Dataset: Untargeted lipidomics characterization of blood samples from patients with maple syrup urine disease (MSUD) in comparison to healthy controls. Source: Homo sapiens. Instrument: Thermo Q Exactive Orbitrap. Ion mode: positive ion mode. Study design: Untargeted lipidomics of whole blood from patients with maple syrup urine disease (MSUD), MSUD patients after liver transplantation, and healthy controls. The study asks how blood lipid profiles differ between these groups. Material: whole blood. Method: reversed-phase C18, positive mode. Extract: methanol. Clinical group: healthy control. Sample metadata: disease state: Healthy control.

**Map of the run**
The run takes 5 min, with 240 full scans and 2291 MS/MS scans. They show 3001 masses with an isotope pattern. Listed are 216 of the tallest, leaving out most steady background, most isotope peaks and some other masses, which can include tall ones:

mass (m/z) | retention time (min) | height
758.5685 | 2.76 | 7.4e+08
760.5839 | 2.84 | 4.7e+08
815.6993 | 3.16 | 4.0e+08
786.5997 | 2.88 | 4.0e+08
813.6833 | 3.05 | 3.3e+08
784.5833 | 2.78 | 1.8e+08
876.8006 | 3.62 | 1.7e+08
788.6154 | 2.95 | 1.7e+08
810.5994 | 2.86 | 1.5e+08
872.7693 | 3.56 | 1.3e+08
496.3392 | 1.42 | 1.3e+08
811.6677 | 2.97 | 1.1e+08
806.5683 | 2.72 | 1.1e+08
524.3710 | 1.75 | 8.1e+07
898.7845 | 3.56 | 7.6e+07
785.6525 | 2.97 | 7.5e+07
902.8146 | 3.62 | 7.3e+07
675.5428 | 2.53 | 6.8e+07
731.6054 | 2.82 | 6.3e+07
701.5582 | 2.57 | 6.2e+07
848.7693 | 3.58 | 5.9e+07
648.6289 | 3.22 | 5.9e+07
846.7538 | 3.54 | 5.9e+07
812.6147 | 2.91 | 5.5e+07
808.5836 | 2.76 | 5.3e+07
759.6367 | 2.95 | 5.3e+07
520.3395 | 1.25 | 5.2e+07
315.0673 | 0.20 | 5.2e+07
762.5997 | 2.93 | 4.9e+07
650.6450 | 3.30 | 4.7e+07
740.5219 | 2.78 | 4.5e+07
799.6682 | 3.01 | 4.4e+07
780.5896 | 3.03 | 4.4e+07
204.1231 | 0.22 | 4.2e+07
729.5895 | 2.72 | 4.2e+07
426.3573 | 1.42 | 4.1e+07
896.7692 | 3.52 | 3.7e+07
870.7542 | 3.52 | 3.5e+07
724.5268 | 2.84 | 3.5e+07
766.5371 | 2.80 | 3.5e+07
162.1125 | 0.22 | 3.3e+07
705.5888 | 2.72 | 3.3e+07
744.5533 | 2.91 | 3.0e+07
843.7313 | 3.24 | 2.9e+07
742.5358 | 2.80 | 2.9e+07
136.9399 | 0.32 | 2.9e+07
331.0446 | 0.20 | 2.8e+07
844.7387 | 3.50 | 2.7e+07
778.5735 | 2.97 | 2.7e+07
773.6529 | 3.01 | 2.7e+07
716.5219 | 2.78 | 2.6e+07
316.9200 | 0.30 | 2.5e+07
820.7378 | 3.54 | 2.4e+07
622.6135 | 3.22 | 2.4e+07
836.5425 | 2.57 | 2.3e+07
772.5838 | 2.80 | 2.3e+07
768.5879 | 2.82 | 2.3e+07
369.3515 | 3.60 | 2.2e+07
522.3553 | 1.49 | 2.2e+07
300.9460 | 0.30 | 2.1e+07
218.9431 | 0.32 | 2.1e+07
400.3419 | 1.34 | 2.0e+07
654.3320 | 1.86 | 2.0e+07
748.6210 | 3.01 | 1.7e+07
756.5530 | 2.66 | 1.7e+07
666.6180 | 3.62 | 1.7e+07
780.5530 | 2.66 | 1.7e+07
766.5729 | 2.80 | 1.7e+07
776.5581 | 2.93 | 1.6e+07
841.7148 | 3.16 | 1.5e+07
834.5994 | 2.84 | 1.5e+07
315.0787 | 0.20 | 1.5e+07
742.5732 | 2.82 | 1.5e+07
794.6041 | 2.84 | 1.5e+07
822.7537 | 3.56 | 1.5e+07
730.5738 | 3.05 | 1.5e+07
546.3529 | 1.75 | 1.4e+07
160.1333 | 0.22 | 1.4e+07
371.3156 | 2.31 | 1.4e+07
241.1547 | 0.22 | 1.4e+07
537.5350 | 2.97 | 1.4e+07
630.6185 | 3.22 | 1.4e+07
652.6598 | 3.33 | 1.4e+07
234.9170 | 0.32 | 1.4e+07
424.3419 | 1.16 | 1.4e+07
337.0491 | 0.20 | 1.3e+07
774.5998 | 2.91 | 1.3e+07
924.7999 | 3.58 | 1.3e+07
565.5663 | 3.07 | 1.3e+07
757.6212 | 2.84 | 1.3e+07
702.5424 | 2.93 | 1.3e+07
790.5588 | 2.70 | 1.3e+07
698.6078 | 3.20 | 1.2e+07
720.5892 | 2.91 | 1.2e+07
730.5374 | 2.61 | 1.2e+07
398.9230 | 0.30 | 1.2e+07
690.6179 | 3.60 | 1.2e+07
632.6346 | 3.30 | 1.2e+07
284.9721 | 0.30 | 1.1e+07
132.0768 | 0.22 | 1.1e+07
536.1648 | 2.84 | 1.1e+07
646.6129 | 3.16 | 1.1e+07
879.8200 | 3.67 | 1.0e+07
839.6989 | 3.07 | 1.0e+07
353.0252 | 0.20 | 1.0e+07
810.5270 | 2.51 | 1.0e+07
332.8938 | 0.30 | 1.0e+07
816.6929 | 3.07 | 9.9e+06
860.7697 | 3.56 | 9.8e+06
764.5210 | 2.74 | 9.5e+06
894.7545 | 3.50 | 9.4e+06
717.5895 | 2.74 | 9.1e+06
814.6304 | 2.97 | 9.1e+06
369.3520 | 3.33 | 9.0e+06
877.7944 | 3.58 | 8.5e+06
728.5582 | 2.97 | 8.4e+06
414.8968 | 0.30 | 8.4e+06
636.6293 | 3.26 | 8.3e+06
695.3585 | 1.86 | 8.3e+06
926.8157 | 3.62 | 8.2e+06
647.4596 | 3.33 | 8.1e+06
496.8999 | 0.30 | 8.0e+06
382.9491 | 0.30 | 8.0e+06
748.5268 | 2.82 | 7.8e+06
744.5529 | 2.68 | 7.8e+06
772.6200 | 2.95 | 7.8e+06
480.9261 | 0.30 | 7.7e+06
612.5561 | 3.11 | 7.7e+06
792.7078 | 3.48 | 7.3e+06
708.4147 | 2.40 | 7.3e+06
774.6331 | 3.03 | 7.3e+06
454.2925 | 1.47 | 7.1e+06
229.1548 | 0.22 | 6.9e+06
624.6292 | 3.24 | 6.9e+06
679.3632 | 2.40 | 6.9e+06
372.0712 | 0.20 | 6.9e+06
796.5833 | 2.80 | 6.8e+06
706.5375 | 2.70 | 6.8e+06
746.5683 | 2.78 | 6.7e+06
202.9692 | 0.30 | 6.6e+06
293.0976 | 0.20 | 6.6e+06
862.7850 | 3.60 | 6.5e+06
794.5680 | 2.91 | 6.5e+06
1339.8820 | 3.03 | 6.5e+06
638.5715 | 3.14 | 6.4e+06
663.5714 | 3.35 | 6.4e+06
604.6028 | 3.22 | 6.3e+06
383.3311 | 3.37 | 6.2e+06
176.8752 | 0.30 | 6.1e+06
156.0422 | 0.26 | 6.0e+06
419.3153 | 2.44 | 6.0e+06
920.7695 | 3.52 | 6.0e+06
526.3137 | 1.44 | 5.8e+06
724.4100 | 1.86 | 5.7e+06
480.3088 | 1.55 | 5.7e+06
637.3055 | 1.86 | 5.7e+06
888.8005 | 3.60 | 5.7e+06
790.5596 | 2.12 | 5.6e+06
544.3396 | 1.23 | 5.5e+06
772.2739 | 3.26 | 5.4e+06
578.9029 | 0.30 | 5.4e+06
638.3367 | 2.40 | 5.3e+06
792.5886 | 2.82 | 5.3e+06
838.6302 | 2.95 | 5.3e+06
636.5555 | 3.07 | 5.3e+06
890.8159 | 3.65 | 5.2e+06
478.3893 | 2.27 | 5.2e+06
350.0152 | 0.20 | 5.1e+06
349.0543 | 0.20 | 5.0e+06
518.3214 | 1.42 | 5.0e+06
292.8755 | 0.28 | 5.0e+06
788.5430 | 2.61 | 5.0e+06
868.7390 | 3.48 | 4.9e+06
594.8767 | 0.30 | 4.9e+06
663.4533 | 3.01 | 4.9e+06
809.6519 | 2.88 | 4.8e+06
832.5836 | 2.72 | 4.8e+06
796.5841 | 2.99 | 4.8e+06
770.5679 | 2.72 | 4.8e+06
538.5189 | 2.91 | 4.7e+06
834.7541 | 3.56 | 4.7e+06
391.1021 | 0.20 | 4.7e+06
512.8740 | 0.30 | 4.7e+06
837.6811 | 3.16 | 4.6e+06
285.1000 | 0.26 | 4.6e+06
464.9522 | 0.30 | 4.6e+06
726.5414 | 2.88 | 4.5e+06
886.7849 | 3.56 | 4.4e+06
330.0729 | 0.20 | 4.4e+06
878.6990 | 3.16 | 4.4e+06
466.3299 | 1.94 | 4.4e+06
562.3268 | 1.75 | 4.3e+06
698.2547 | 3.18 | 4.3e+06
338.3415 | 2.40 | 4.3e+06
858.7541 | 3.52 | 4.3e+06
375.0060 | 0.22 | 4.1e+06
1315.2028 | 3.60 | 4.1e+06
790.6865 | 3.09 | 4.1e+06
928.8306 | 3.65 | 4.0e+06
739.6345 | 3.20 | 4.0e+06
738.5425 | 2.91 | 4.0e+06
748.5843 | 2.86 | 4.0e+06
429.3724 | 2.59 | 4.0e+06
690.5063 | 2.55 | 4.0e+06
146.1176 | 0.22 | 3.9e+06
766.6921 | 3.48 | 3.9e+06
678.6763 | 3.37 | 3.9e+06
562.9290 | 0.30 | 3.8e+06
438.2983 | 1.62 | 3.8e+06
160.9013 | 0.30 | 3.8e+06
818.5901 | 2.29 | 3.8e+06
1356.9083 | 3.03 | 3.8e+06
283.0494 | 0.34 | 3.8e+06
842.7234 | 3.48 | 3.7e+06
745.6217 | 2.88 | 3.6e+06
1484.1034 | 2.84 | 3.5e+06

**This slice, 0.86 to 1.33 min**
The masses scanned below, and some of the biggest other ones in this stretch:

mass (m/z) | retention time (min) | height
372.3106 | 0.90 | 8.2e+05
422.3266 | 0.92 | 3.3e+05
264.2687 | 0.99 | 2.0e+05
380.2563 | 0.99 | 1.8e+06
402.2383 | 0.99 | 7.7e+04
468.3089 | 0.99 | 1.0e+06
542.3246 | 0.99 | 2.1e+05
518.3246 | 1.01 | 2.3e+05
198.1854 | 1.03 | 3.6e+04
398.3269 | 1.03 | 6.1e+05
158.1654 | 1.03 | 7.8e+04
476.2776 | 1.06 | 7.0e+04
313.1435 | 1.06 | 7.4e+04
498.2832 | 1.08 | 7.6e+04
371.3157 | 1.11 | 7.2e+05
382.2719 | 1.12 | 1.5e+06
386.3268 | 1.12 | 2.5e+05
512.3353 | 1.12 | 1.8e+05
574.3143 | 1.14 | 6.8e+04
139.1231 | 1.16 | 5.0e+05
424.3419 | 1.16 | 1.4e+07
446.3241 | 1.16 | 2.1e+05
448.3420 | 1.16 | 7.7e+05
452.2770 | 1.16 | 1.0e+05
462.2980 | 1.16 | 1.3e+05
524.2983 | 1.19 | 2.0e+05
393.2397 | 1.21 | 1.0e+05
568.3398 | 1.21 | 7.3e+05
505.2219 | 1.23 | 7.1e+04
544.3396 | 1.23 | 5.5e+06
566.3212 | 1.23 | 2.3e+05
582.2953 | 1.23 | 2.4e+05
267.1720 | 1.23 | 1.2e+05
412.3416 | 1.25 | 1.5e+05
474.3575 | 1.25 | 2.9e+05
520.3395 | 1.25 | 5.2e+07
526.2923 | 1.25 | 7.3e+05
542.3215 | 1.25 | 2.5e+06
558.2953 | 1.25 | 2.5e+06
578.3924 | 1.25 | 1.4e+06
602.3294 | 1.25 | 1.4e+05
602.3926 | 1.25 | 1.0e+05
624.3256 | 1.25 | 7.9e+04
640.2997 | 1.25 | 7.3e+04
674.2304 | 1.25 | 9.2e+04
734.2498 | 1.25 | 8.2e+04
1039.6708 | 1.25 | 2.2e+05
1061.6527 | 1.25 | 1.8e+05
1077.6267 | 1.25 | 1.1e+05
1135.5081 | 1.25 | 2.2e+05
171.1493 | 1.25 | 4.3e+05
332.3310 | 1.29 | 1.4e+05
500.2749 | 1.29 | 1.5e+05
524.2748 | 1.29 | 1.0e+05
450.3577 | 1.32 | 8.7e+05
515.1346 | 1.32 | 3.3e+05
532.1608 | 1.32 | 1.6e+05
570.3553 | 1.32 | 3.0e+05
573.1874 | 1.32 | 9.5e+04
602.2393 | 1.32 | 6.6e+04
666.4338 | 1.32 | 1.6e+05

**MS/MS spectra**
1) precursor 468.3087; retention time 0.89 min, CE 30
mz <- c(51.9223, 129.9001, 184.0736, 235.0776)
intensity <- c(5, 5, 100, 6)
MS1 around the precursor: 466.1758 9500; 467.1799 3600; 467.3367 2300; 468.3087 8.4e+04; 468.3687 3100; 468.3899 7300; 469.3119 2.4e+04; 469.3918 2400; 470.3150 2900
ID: Ion formula C22H47NO7P+; adduct and structure open. Class: Glycerophospholipids.

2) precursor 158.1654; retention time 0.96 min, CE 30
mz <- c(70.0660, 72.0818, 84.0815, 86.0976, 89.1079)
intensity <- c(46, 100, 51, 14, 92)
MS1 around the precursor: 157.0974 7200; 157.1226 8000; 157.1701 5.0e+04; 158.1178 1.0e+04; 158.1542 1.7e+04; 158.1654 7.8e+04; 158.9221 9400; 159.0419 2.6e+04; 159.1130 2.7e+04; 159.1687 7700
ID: C8H20N3+; most likely C8H19N3 as [M+H]+. No structure assigned.
Chance of each structure for C8H19N3 [M+H]+:
NCC=CCNCCCCN (in silico) (15%)
CNCCCNCC=CCN (in silico) (3%)
something else (82%)

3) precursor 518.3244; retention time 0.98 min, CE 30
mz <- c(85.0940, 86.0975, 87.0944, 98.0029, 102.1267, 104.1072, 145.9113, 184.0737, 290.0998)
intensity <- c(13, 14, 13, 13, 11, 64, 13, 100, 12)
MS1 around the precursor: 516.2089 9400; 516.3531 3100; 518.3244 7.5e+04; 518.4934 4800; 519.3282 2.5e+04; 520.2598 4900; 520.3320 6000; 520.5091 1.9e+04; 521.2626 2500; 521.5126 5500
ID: Level 3: LPC 18:3 | C26H48NO7P | [M+H]+.

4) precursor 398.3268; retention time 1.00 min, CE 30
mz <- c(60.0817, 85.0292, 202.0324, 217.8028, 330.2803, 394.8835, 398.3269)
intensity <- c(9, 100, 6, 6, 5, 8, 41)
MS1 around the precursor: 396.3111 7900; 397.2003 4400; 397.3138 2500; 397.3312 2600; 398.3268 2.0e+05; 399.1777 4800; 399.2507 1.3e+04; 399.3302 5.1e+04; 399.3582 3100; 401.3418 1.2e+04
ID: Ion formula C23H44NO4+; adduct and structure open.

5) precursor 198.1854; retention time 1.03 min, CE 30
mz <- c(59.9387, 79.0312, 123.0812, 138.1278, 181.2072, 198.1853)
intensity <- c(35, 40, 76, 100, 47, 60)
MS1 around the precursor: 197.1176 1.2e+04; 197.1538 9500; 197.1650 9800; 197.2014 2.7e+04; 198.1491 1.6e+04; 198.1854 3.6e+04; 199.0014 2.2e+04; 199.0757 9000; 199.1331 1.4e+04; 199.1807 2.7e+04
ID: Tentative composition C12H24NO+. Much of the strong signal is not assigned to this ion.

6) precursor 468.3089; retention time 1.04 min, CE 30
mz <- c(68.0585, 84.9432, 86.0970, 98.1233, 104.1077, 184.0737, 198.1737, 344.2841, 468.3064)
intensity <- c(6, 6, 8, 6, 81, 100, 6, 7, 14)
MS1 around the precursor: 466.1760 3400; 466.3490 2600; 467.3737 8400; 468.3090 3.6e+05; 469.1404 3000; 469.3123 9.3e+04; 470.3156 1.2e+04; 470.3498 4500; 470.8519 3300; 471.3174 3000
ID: LPC 14:0, C22H46NO7P, [M+H]+; lysophosphatidylcholine by its class-specific fragments.

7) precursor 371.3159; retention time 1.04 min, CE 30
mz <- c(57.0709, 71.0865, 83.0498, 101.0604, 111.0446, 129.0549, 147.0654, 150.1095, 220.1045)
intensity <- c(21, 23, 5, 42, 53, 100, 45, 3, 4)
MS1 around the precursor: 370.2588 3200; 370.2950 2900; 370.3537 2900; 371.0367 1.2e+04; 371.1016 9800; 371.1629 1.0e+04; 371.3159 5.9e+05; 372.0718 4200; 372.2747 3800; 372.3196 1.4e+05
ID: C22H42O4, seen as [M+H]+. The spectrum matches Di(2-ethylhexyl) adipate, CCCCC(CC)COC(=O)CCCCC(=O)OCC(CC)CCCC (MSI level 2).

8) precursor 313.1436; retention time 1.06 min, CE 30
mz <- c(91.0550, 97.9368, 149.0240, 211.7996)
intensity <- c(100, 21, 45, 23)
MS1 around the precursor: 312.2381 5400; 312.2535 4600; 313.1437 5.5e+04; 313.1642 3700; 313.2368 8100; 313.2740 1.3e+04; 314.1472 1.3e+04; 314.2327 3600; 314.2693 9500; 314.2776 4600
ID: [M+H]+ of C19H20O4: Benzyl butyl phthalate, CCCCOC(=O)c1ccccc1C(=O)OCc1ccccc1, or an isomer much like it.

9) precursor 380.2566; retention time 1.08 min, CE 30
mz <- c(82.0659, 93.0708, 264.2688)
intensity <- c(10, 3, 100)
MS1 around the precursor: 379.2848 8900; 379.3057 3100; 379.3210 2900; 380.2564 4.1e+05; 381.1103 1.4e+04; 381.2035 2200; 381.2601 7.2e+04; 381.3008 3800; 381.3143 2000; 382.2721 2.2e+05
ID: Ion formula C18H39NO5P+; adduct and structure open. This scan alone may not settle the call. Much of the strong signal is not assigned to this ion.

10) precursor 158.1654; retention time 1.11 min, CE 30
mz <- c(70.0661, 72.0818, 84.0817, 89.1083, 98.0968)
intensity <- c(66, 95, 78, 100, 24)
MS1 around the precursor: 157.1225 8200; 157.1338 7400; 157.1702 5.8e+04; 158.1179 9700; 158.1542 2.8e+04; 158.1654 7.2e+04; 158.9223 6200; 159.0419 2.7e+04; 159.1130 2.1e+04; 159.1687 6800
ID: C8H20N3+; most likely C8H19N3 as [M+H]+. No structure assigned.
Chance of each structure for C8H19N3 [M+H]+:
NCC=CCNCCCCN (in silico) (15%)
CNCCCNCC=CCN (in silico) (3%)
something else (82%)

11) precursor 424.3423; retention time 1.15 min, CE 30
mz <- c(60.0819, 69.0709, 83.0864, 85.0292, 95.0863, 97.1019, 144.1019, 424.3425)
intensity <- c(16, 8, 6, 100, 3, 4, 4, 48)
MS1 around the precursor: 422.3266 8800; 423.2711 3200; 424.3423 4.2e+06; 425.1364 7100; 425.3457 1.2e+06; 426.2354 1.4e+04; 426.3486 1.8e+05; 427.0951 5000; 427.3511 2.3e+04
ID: Ion formula C25H46NO4+; adduct and structure open.

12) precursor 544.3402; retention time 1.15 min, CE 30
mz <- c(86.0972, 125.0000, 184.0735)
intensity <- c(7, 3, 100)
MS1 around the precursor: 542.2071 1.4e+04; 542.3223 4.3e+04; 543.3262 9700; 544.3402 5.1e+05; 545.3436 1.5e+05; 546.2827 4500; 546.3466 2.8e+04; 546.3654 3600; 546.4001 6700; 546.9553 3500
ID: Lipid: LPC 20:4 (C28H50NO7P, [M+H]+).

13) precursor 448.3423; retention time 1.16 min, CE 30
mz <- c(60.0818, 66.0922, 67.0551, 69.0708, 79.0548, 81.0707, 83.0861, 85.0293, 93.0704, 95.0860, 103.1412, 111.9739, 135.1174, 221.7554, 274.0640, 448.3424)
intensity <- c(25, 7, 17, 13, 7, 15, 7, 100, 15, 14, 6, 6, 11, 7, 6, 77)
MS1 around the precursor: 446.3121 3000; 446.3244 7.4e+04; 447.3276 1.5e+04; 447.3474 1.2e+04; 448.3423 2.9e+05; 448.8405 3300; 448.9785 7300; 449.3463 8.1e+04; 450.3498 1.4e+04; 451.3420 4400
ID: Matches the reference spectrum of CAR 20:4: C27H45NO4, ion [M+H]+.

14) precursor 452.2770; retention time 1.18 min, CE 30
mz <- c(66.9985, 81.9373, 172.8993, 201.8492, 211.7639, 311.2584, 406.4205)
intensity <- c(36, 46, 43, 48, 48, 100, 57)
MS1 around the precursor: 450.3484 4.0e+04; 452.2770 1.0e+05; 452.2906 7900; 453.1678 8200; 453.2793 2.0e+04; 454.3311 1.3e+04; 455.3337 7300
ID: [M+H]+ of LPE 16:1, C21H42NO7P (rule-based lipid annotation).

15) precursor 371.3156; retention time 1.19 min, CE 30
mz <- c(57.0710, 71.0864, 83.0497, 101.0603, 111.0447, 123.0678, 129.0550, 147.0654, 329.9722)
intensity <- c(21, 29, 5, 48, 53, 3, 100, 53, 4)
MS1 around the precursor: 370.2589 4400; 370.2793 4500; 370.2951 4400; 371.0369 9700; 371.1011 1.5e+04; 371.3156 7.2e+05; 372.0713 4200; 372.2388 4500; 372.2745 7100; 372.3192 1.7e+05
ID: Neutral formula C22H42O4 ([M+H]+); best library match Di(2-ethylhexyl) adipate, SMILES CCCCC(CC)COC(=O)CCCCC(=O)OCC(CC)CCCC.

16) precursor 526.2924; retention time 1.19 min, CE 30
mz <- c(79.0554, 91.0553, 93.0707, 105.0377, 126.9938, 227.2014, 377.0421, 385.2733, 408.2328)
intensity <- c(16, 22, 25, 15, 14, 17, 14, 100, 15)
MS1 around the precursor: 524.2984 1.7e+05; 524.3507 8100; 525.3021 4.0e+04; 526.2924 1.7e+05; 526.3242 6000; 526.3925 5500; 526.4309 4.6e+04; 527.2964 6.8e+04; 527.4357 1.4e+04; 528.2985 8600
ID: [M+H]+ of LPE 22:6, C27H44NO7P (rule-based lipid annotation). Double-bond position and branching are not determined.

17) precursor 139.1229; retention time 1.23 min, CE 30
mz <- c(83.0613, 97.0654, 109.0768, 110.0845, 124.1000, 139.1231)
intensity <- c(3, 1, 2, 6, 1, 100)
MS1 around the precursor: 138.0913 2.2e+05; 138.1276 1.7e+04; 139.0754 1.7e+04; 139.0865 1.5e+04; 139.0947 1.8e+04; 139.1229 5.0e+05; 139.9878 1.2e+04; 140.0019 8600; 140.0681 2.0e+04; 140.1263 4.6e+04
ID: C8H15N2+; most likely C8H14N2 as [M+H]+. No structure assigned.

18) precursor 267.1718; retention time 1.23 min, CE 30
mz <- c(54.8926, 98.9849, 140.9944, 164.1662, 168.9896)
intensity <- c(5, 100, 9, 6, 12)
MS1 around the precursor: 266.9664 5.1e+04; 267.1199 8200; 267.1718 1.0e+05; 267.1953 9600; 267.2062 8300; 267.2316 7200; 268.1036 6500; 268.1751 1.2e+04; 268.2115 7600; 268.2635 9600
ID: Ion formula C12H28O4P+; adduct and structure open.
Chance of each structure for C12H27O4P [M+H]+:
Tributyl phosphate, CCCCOP(=O)(OCCCC)OCCCC (27%)
Triisobutyl phosphate, CC(C)COP(=O)(OCC(C)C)OCC(C)C (5%)
something else (68%)

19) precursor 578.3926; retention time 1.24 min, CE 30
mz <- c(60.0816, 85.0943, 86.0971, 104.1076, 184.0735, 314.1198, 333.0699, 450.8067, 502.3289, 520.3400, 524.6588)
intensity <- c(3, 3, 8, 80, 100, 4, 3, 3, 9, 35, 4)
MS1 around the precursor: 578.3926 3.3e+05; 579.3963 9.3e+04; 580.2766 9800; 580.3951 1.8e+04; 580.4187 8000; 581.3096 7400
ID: Formula: undetermined. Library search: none.

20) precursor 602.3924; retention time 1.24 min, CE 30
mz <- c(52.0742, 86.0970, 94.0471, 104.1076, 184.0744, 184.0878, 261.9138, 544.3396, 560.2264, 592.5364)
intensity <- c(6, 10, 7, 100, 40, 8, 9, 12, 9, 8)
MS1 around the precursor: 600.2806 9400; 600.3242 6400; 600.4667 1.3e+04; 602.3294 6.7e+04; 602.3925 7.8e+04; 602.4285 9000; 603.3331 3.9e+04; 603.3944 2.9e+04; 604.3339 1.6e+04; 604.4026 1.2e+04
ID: Formula: undetermined. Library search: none.

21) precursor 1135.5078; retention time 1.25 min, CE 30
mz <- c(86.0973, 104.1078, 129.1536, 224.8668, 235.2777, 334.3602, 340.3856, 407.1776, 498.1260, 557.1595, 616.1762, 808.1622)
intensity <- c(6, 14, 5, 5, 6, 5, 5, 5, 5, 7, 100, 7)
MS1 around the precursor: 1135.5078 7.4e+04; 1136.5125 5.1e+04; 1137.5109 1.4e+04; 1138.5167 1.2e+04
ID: Formula: undetermined. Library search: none.

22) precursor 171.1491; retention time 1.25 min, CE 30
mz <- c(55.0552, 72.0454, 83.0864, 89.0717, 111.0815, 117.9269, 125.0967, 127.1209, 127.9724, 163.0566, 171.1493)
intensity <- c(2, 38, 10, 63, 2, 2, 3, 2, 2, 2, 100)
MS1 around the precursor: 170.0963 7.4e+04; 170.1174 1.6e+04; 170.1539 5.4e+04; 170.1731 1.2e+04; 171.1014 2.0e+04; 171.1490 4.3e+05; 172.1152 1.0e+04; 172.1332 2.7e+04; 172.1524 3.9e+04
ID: C9H19N2O+; most likely C9H18N2O as [M+H]+. No structure assigned.
Chance of each structure for C9H18N2O [M+H]+:
3-Cyclohexyl-1,1-dimethylurea, CN(C)C(=O)NC1CCCCC1 (28%)
something else (72%)

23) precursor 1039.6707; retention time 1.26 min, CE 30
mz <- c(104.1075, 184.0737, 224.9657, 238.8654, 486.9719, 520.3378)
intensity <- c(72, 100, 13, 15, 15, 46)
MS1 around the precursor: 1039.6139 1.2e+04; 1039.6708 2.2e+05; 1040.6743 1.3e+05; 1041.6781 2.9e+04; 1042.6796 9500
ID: Tentative composition C52H101N2O14P2+. Class: Glycerophospholipids.

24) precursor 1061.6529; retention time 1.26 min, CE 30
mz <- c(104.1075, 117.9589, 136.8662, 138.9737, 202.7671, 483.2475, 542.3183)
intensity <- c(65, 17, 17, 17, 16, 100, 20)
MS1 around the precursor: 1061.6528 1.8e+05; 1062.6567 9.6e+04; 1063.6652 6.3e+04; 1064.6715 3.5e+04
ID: Comes out with scan 23, and together they fit one molecule, C52H100N2O14P2, as [M+H]+ there and [M+Na]+ here. So this ion is probably C52H100N2NaO14P2+.

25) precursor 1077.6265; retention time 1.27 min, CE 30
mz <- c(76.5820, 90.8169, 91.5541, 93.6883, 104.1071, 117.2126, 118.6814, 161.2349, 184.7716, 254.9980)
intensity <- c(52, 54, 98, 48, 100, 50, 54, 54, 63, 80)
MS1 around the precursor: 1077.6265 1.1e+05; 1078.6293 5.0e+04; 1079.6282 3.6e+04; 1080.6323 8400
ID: Appears at about the same time as scan 23, and together they fit one molecule, C52H100N2O14P2, as [M+H]+ there and [M+K]+ here. That would make the ion C52H100KN2O14P2+.

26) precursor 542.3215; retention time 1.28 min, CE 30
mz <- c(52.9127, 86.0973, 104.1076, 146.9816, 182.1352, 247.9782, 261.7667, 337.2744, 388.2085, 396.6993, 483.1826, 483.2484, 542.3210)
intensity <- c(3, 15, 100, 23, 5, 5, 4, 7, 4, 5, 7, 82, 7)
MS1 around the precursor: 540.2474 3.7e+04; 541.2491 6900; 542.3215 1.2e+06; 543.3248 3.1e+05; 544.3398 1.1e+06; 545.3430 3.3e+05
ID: Probably LPC 18:2, C26H50NO7P, as [M+Na]+. This ion alone may not settle the call.

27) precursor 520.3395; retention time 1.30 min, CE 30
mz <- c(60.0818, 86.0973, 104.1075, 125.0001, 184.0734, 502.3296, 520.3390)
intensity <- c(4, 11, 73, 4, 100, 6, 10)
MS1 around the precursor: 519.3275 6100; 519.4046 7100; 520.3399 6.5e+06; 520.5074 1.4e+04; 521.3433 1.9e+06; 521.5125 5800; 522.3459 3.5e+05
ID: Appears at about the same time as scan 26, and the two masses fit one molecule, C26H50NO7P, as [M+Na]+ there and [M+H]+ here. Fragments are those of a lysophosphatidylcholine. Mass fits LPC 18:2, C26H50NO7P, as [M+H]+. Double-bond position and branching are not determined.

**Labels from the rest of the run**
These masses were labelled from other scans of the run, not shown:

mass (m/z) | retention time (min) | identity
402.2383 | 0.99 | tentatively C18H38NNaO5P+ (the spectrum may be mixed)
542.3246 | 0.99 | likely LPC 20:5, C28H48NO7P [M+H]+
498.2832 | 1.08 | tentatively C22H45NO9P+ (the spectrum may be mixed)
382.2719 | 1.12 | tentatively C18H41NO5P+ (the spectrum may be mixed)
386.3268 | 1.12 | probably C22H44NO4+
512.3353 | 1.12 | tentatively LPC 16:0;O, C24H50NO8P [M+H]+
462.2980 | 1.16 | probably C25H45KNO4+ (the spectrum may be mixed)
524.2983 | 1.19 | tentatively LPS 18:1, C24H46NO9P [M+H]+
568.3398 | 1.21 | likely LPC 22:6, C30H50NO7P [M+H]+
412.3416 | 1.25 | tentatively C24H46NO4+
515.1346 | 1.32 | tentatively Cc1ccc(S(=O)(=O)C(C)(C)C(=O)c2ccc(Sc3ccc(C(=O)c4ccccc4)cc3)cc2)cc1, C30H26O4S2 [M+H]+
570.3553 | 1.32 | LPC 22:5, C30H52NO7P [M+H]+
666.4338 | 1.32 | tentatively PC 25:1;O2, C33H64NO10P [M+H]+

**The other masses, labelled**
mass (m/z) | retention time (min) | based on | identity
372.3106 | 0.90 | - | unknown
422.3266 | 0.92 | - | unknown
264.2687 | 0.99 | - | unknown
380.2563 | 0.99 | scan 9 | probably C18H39NO5P+ (the spectrum may be mixed)
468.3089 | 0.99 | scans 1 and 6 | LPC 14:0, C22H46NO7P [M+H]+
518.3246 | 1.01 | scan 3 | LPC 18:3, C26H48NO7P [M+H]+
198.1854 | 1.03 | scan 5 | tentatively C12H24NO+ (the spectrum may be mixed)
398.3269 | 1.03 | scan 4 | C23H44NO4+
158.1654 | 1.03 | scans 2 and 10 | probably C8H19N3 [M+H]+
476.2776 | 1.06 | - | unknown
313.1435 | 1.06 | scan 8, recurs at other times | Benzyl butyl phthalate or an isomer, C19H20O4 [M+H]+, usually a lab contaminant (perhaps background, or a peak's tail)
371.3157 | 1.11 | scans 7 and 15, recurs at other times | putatively Di(2-ethylhexyl) adipate, C22H42O4 [M+H]+, usually a lab contaminant (perhaps background, or a peak's tail)
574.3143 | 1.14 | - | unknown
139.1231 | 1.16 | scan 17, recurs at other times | probably C8H14N2 [M+H]+ (perhaps background, or a peak's tail)
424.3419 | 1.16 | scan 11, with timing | probably [M+H]+ of the molecule that gives 462.2980 (C25H45NO4)
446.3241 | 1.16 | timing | probably [M+Na]+ of the molecule that gives 462.2980 (C25H45NO4)
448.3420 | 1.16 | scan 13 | putatively CAR 20:4, C27H45NO4 [M+H]+
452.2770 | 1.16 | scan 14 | LPE 16:1, C21H42NO7P [M+H]+
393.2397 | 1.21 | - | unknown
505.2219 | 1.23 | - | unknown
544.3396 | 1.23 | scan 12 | LPC 20:4, C28H50NO7P [M+H]+
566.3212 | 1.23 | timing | probably [M+Na]+ of the molecule that gives 544.3396 (LPC 20:4)
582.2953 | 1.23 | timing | probably [M+K]+ of the molecule that gives 544.3396 (LPC 20:4)
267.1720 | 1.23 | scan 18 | C12H28O4P+
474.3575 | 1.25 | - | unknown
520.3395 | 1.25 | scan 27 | LPC 18:2, C26H50NO7P [M+H]+
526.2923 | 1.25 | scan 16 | LPE 22:6, C27H44NO7P [M+H]+
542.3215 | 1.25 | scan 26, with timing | probably [M+Na]+ of the molecule that gives 520.3395 (LPC 18:2)
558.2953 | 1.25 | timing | probably [M+K]+ of the molecule that gives 520.3395 (LPC 18:2)
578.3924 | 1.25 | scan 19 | unknown
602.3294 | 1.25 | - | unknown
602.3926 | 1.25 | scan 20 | unknown
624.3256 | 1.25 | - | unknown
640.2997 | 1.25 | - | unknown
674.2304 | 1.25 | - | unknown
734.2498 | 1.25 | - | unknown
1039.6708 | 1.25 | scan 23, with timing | probably [2M+H]+ of the molecule that gives 520.3395 (LPC 18:2)
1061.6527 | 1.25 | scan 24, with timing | probably [2M+Na]+ of the molecule that gives 520.3395 (LPC 18:2)
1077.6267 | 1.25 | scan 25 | tentatively C52H100KN2O14P2+ (the spectrum may be mixed)
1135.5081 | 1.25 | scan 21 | unknown
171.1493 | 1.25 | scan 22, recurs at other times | probably C9H18N2O [M+H]+ (perhaps background, or a peak's tail)
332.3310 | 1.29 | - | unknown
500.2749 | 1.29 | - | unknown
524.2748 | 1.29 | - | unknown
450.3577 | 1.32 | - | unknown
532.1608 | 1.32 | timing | probably [M+NH4]+ of the molecule that gives 515.1346 (C30H26O4S2)
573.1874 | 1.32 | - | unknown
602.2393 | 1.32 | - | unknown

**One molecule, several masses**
- At 1.16 min, 3 masses probably come from one molecule, C25H45NO4: 462.2980 [M+K]+, 424.3419 [M+H]+ and 446.3241 [M+Na]+.
- At 1.23 min, 3 masses probably come from one molecule, LPC 20:4 (C28H50NO7P): 544.3396 [M+H]+, 566.3212 [M+Na]+ and 582.2953 [M+K]+.
- At 1.25 min, 5 masses probably come from one molecule, LPC 18:2 (C26H50NO7P): 520.3395 [M+H]+, 542.3215 [M+Na]+, 558.2953 [M+K]+, 1039.6708 [2M+H]+ and 1061.6527 [2M+Na]+.
- At 1.32 min, 2 masses probably come from one molecule, tentatively Cc1ccc(S(=O)(=O)C(C)(C)C(=O)c2ccc(Sc3ccc(C(=O)c4ccccc4)cc3)cc2)cc1 (C30H26O4S2): 515.1346 [M+H]+ and 532.1608 [M+NH4]+.